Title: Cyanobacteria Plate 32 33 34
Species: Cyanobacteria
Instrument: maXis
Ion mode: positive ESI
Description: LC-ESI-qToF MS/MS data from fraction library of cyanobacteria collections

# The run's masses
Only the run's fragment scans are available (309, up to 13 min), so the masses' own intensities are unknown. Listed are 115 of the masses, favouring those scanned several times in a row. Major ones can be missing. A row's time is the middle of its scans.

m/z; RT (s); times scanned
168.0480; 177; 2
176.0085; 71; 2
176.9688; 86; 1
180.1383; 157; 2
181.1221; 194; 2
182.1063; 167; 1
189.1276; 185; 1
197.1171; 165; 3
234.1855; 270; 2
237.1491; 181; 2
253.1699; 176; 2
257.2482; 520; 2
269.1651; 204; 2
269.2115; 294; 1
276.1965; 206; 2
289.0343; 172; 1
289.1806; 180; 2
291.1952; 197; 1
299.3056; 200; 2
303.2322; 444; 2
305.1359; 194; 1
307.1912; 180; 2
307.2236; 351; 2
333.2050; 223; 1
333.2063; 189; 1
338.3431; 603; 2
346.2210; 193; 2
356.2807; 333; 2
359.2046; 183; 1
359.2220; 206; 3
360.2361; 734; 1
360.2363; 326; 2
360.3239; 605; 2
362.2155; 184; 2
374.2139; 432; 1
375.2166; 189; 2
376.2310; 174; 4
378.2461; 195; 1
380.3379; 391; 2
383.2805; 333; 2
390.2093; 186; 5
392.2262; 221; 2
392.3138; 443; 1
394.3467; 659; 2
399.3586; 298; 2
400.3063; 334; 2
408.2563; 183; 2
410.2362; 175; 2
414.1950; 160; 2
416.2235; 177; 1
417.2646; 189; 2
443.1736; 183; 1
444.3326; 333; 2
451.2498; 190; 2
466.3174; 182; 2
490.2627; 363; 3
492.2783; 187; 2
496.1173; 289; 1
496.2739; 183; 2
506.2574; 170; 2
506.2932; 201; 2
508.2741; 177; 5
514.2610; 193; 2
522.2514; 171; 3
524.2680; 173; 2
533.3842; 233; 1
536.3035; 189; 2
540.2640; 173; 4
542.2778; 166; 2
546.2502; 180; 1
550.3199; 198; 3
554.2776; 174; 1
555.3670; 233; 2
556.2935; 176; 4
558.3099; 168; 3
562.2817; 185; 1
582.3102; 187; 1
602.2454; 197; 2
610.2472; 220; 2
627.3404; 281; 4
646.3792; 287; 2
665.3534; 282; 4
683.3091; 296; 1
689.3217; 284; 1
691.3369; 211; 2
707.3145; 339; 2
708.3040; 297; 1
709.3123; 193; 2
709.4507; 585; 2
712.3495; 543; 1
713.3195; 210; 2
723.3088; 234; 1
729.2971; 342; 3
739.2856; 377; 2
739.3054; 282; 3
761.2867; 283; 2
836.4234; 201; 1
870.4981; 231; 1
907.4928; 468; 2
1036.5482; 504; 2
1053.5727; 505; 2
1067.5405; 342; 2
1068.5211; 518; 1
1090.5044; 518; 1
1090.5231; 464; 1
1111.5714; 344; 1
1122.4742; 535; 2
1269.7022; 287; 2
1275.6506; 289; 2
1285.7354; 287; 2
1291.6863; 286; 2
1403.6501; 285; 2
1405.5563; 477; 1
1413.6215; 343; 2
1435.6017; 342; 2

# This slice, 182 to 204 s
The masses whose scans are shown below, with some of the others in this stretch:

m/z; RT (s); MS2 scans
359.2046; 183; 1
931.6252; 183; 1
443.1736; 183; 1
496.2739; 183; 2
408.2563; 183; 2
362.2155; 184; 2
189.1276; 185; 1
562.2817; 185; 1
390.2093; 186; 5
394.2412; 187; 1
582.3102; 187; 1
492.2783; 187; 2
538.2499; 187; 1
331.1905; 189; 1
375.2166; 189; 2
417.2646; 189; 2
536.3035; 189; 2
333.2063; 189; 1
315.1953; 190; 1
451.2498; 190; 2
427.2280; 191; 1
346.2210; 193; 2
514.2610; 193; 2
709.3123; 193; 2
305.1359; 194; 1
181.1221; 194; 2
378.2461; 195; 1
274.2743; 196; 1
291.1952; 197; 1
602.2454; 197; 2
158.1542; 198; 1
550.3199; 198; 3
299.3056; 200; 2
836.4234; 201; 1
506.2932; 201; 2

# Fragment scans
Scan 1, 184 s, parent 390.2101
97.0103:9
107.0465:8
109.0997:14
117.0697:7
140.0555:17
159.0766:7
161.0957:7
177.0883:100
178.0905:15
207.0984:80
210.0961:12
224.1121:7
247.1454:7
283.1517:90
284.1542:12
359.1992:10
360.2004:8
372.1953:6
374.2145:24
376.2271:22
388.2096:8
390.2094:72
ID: Best ion formula, uncertain: C22H32NO3S+. This ion alone may not settle the call. Much of the strong signal is not assigned to this ion.

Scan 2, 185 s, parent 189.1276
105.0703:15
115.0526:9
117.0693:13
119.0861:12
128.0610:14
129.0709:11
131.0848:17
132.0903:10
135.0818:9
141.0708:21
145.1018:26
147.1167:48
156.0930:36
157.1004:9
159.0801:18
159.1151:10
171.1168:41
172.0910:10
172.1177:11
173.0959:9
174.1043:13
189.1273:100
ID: C13H17O+; most likely C13H16O as [M+H]+. No structure assigned. Estimated probability 0.85.
Peak assignments:
- 105.0703 = C8H9+ (C5H8O lost)
- 117.0693 = C9H9+ (C4H8O lost)
- 119.0861 = C9H11+ (C4H6O lost)
- 128.0610 = C10H8+•
- 129.0709 = C10H9+ (C3H8O lost)
- 131.0848 = C10H11+ (C3H6O lost)
- 141.0708 = C11H9+
- 145.1018 = C11H13+ (C2H4O lost)
- 147.1167 = C11H15+ (C2H2O lost)
- 156.0930 = C12H12+•
- 157.1004 = C12H13+ (CH4O lost)
- 159.0801 = C11H11O+ (C2H6 lost)
- 171.1168 = C13H15+ (H2O lost)
- 173.0959 = C12H13O+ (CH4 lost)
- 174.1043 = C12H14O+•
- 189.1273 = precursor

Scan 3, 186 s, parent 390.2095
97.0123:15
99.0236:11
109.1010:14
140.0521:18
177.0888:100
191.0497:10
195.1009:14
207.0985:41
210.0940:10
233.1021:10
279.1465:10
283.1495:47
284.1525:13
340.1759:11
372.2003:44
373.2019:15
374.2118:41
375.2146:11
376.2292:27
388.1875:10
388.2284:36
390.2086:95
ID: Low-mass fragments fit 109.1010 C8H13+. Formula: undetermined. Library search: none.

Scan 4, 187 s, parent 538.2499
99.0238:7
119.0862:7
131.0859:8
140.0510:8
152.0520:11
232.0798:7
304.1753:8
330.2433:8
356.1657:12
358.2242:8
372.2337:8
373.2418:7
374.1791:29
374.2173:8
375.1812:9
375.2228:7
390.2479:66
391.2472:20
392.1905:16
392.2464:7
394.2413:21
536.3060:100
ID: Precursor loses C6H10O4 to 392.1905. Low-mass fragments fit 131.0859 C10H11+, 119.0862 C9H11+. Formula: undetermined. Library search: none.

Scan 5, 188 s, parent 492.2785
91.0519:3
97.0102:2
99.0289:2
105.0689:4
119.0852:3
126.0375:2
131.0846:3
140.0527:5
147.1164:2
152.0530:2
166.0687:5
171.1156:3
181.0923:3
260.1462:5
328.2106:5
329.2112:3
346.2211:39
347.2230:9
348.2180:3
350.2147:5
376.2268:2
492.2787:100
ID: Best ion formula, uncertain: C27H42NO5S+. Estimated probability 0.81.
Peak assignments:
- 97.0102 = C5H5S+
- 105.0689 = C8H9+
- 119.0852 = C9H11+
- 126.0375 = C6H8NS+
- 131.0846 = C10H11+
- 140.0527 = C7H10NS+
- 147.1164 = C11H15+
- 152.0530 = C8H10NS+
- 166.0687 = C9H12NS+
- 171.1156 = C13H15+
- 260.1462 = C16H22NS+
- 329.2112 = C21H29O3+ (C6H13NO2S lost)
- 346.2211 = C21H32NOS+ (C6H10O4 lost)
- 350.2147 = C20H32NO2S+ (C7H10O3 lost)
- 376.2268 = C25H30NO2+
- 492.2787 = precursor

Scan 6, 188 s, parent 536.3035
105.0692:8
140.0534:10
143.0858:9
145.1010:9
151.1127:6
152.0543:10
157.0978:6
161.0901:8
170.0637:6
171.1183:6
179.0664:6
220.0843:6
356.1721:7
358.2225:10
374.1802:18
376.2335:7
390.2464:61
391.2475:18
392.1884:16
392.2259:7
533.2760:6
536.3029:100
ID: Precursor loses C6H10O4 to 390.2464. Low-mass fragments fit 151.1127 C10H15O+, 145.1010 C11H13+, 143.0858 C11H11+, 105.0692 C8H9+. Formula: undetermined. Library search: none.

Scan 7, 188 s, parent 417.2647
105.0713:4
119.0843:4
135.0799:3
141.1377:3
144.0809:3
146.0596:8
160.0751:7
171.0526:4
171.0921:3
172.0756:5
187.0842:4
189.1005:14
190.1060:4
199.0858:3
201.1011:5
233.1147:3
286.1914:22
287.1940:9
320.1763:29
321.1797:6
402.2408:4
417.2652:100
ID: Low-mass fragments fit 144.0809 C10H10N+, 141.1377 C8H17N2+. Formula: undetermined. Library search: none.

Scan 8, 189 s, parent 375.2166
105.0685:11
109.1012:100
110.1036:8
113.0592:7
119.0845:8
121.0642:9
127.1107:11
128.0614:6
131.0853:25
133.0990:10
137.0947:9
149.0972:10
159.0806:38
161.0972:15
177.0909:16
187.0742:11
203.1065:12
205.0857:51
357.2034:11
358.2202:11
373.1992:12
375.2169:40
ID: C22H31O5+; most likely C22H30O5 as [M+H]+. No structure assigned. Estimated probability 0.85.
Peak assignments:
- 109.1012 = C8H13+
- 113.0592 = C6H9O2+
- 119.0845 = C9H11+
- 121.0642 = C8H9O+
- 127.1107 = C8H15O+
- 131.0853 = C10H11+
- 159.0806 = C11H11O+
- 177.0909 = C11H13O2+ (C11H18O3 lost)
- 187.0742 = C12H11O2+ (C10H20O3 lost)
- 203.1065 = C13H15O2+ (C9H16O3 lost)
- 205.0857 = C12H13O3+ (C10H18O2 lost)
- 357.2034 = C22H29O4+ (H2O lost)
- 375.2169 = precursor

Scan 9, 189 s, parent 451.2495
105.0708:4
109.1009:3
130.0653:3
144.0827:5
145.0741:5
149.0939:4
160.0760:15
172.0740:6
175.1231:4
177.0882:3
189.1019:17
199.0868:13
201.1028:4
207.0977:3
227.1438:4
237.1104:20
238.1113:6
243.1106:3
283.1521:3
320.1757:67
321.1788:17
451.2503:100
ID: Best ion formula, uncertain: C29H31N4O+. Estimated probability 0.57.
Peak assignments:
- 105.0708 = C8H9+
- 109.1009 = C8H13+
- 130.0653 = C9H8N+
- 160.0760 = C10H10NO+
- 175.1231 = C11H15N2+
- 189.1019 = C11H13N2O+
- 199.0868 = C12H11N2O+
- 201.1028 = C12H13N2O+
- 227.1438 = C16H19O+
- 320.1757 = C20H22N3O+ (C9H9N lost)
- 451.2503 = precursor

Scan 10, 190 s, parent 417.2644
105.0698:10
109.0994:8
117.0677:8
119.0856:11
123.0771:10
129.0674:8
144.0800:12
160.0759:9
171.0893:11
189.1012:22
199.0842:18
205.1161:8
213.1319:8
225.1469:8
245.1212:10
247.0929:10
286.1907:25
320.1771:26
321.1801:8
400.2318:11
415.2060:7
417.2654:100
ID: Low-mass fragments fit 144.0800 C10H10N+, 119.0856 C9H11+, 105.0698 C8H9+. Formula: undetermined. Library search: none.

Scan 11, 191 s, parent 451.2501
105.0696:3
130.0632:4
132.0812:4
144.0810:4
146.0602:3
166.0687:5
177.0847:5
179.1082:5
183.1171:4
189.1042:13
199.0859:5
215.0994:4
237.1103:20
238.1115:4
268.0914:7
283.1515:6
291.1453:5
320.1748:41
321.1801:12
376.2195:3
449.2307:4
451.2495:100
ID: Low-mass fragments fit 144.0810 C10H10N+, 132.0812 C9H10N+, 105.0696 C8H9+. Formula: undetermined. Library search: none.

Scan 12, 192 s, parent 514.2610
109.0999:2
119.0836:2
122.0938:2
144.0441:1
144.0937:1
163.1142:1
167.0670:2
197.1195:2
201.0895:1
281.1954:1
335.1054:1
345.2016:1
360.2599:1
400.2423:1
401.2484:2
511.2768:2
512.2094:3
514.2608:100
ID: Best ion formula, uncertain: C27H41NNaO5S+. This ion alone may not settle the call. Estimated probability 0.77.
Peak assignments:
- 122.0938 = C6H13NNa+
- 144.0441 = C9H6NO+
- 144.0937 = C11H12+•
- 163.1142 = C8H19OS+
- 167.0670 = C7H12NaO3+
- 345.2016 = C19H30NaO4+ (C8H11NOS lost)
- 514.2608 = precursor

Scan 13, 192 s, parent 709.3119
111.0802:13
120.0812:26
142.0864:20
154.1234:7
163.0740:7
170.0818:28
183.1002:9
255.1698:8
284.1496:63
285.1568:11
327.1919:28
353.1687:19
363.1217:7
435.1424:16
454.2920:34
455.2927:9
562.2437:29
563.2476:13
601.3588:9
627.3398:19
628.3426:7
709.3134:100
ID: Low-mass fragments fit 170.0818 C8H12NO3+, 154.1234 C9H16NO+, 120.0812 C8H10N+. Commonly read as 120.0812 (phenylalanine immonium), though other structures fit. Formula: undetermined. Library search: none.

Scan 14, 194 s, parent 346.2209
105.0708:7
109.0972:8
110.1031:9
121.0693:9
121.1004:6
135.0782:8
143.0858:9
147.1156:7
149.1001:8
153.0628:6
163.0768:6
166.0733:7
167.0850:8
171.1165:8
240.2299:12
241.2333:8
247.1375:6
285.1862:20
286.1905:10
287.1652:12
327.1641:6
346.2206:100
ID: Low-mass fragments fit 171.1165 C13H15+, 143.0858 C11H11+, 121.1004 C9H13+, 105.0708 C8H9+. Formula: undetermined. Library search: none.

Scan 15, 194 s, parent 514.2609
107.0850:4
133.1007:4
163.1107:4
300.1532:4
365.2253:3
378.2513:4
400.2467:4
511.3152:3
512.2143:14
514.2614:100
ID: Best ion formula, uncertain: C27H41NNaO5S+. This ion alone may not settle the call. Estimated probability 0.78.
Peak assignments:
- 107.0850 = C8H11+
- 133.1007 = C10H13+
- 163.1107 = C11H15O+
- 378.2513 = C24H35NaO2+•
- 514.2614 = precursor

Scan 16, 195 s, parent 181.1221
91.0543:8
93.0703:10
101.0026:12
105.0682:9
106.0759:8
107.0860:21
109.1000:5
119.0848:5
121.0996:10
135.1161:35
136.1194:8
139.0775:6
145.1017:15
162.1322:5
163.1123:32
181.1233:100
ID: [M+H]+ of C11H16O2, probably Dihydroactinidiolide, CC1(C)CCCC2(C)OC(=O)C=C12. Estimated probability 0.80. Class: Benzofurans.
Peak assignments:
- 91.0543 = C7H7+ (C4H10O2 lost)
- 93.0703 = C7H9+ (C4H8O2 lost)
- 107.0860 = C8H11+ (C3H6O2 lost)
- 109.1000 = C8H13+ (C3H4O2 lost)
- 119.0848 = C9H11+ (C2H6O2 lost)
- 135.1161 = C10H15+ (CH2O2 lost)
- 145.1017 = C11H13+ (2 H2O lost)
- 163.1123 = C11H15O+ (H2O lost)
- 181.1233 = precursor
Possible structures for C11H16O2 [M+H]+ (probability):
- Dihydroactinidiolide, CC1(C)CCCC2(C)OC(=O)C=C12: 80%
- other: 20%

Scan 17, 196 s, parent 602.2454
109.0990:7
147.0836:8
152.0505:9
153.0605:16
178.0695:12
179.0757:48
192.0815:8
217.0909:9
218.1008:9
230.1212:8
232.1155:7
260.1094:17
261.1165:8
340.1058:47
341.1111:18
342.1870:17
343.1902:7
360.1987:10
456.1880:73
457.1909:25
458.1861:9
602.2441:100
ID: Precursor loses C6H10O4 to 456.1880. Low-mass fragments fit 152.0505 C11H6N+. Candidate ion formulas, none certain: C26H45NNaO9S2+ 0.23. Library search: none.

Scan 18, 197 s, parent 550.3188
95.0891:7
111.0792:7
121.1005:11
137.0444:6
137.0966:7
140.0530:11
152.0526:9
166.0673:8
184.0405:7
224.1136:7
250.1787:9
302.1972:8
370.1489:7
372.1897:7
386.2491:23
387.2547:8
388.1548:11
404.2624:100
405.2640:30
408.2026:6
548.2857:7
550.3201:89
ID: Precursor loses C6H10O4 to 404.2624. Low-mass fragments fit 137.0966 C9H13O+, 121.1005 C9H13+. Formula: undetermined. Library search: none.

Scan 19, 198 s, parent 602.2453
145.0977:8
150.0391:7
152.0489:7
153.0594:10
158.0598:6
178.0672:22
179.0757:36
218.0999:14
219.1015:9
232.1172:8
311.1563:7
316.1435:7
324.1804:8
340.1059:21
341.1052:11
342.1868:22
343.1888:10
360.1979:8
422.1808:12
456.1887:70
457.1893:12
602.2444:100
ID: Precursor loses C6H10O4 to 456.1887, C6H12O6 to 422.1808. Formula: undetermined. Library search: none.

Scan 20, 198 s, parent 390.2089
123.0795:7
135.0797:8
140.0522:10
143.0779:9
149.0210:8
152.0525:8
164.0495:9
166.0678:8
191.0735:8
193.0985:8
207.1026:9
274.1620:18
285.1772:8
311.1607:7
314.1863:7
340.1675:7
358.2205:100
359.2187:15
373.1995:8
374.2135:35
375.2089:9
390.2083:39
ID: Candidate ion formulas, none certain: C22H32NO3S+ 0.13. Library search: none.

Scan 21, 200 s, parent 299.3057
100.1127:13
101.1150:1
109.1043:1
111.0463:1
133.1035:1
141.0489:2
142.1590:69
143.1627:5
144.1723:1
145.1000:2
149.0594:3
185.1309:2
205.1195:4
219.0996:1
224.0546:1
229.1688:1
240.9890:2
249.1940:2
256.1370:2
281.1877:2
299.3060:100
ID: Low-mass fragments fit 142.1590 C9H20N+, 100.1127 C6H14N+. Candidate ion formulas, none certain: C18H39N2O+ 0.11. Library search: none.

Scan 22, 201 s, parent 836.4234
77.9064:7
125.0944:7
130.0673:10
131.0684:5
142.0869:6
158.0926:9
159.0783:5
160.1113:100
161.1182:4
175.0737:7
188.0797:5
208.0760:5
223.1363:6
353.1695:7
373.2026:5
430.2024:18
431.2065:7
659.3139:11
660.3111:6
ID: Low-mass fragments fit 160.1113 C11H14N+, 142.0869 C7H12NO2+. Formula: undetermined. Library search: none.

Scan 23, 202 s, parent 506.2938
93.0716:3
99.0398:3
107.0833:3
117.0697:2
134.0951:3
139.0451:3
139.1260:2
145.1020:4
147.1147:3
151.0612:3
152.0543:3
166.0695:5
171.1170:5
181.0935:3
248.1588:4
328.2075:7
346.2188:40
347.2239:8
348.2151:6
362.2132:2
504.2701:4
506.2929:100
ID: Best ion formula, uncertain: C28H44NO5S+. Estimated probability 0.88. Class: Macrolides and analogues.
Peak assignments:
- 117.0697 = C9H9+
- 145.1020 = C11H13+
- 152.0543 = C4H10NO5+
- 166.0695 = C9H12NS+
- 171.1170 = C13H15+
- 328.2075 = C21H30NS+ (C7H14O5 lost)
- 346.2188 = C21H32NOS+ (C7H12O4 lost)
- 348.2151 = C20H30NO4+ (C8H14OS lost)
- 362.2132 = C21H32NO2S+ (C7H12O3 lost)
- 506.2929 = precursor
Possible structures for C28H43NO5S [M+H]+ (probability):
- CC(=Cc1csc(C)n1)C1CC=C(CCO)CCCC(C)C(O)C(C)C(=O)C(C)(C)CCC(=O)O1: 6%
- CC(=Cc1csc(C)n1)C1CC=CCCCCCC(C)C(=O)C(C)C(O)C(C)(C)C(O)CC(=O)O1 (in silico): 4%
- CC(=Cc1csc(C)n1)C1CC=C(CO)CCCC(C)C(C)C(C)C(=O)C(C)(C)C(O)CC(=O)O1: 4%
- other: 86%

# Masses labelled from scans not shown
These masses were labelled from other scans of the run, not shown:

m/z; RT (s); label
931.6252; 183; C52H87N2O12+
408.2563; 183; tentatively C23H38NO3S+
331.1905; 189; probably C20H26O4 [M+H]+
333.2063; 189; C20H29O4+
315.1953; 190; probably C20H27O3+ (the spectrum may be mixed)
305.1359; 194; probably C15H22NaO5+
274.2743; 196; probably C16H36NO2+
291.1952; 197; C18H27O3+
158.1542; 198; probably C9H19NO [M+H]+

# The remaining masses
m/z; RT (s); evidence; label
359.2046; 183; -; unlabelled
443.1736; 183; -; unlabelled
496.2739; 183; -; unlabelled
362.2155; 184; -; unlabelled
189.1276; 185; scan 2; probably C13H16O [M+H]+
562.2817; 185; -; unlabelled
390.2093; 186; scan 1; tentatively C22H32NO3S+ (the spectrum may be mixed)
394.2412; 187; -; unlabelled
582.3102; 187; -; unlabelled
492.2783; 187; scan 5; tentatively C27H42NO5S+
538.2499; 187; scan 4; unlabelled
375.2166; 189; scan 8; probably C22H30O5 [M+H]+
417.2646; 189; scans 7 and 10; unlabelled
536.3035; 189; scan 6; unlabelled
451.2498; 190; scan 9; tentatively C29H31N4O+
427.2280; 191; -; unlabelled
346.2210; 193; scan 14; unlabelled
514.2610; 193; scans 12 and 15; tentatively C27H41NNaO5S+
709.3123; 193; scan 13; unlabelled
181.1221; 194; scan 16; likely Dihydroactinidiolide, C11H16O2 [M+H]+
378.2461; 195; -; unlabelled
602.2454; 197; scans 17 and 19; unlabelled
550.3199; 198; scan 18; unlabelled
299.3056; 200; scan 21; unlabelled
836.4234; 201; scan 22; unlabelled
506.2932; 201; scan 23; tentatively C28H44NO5S+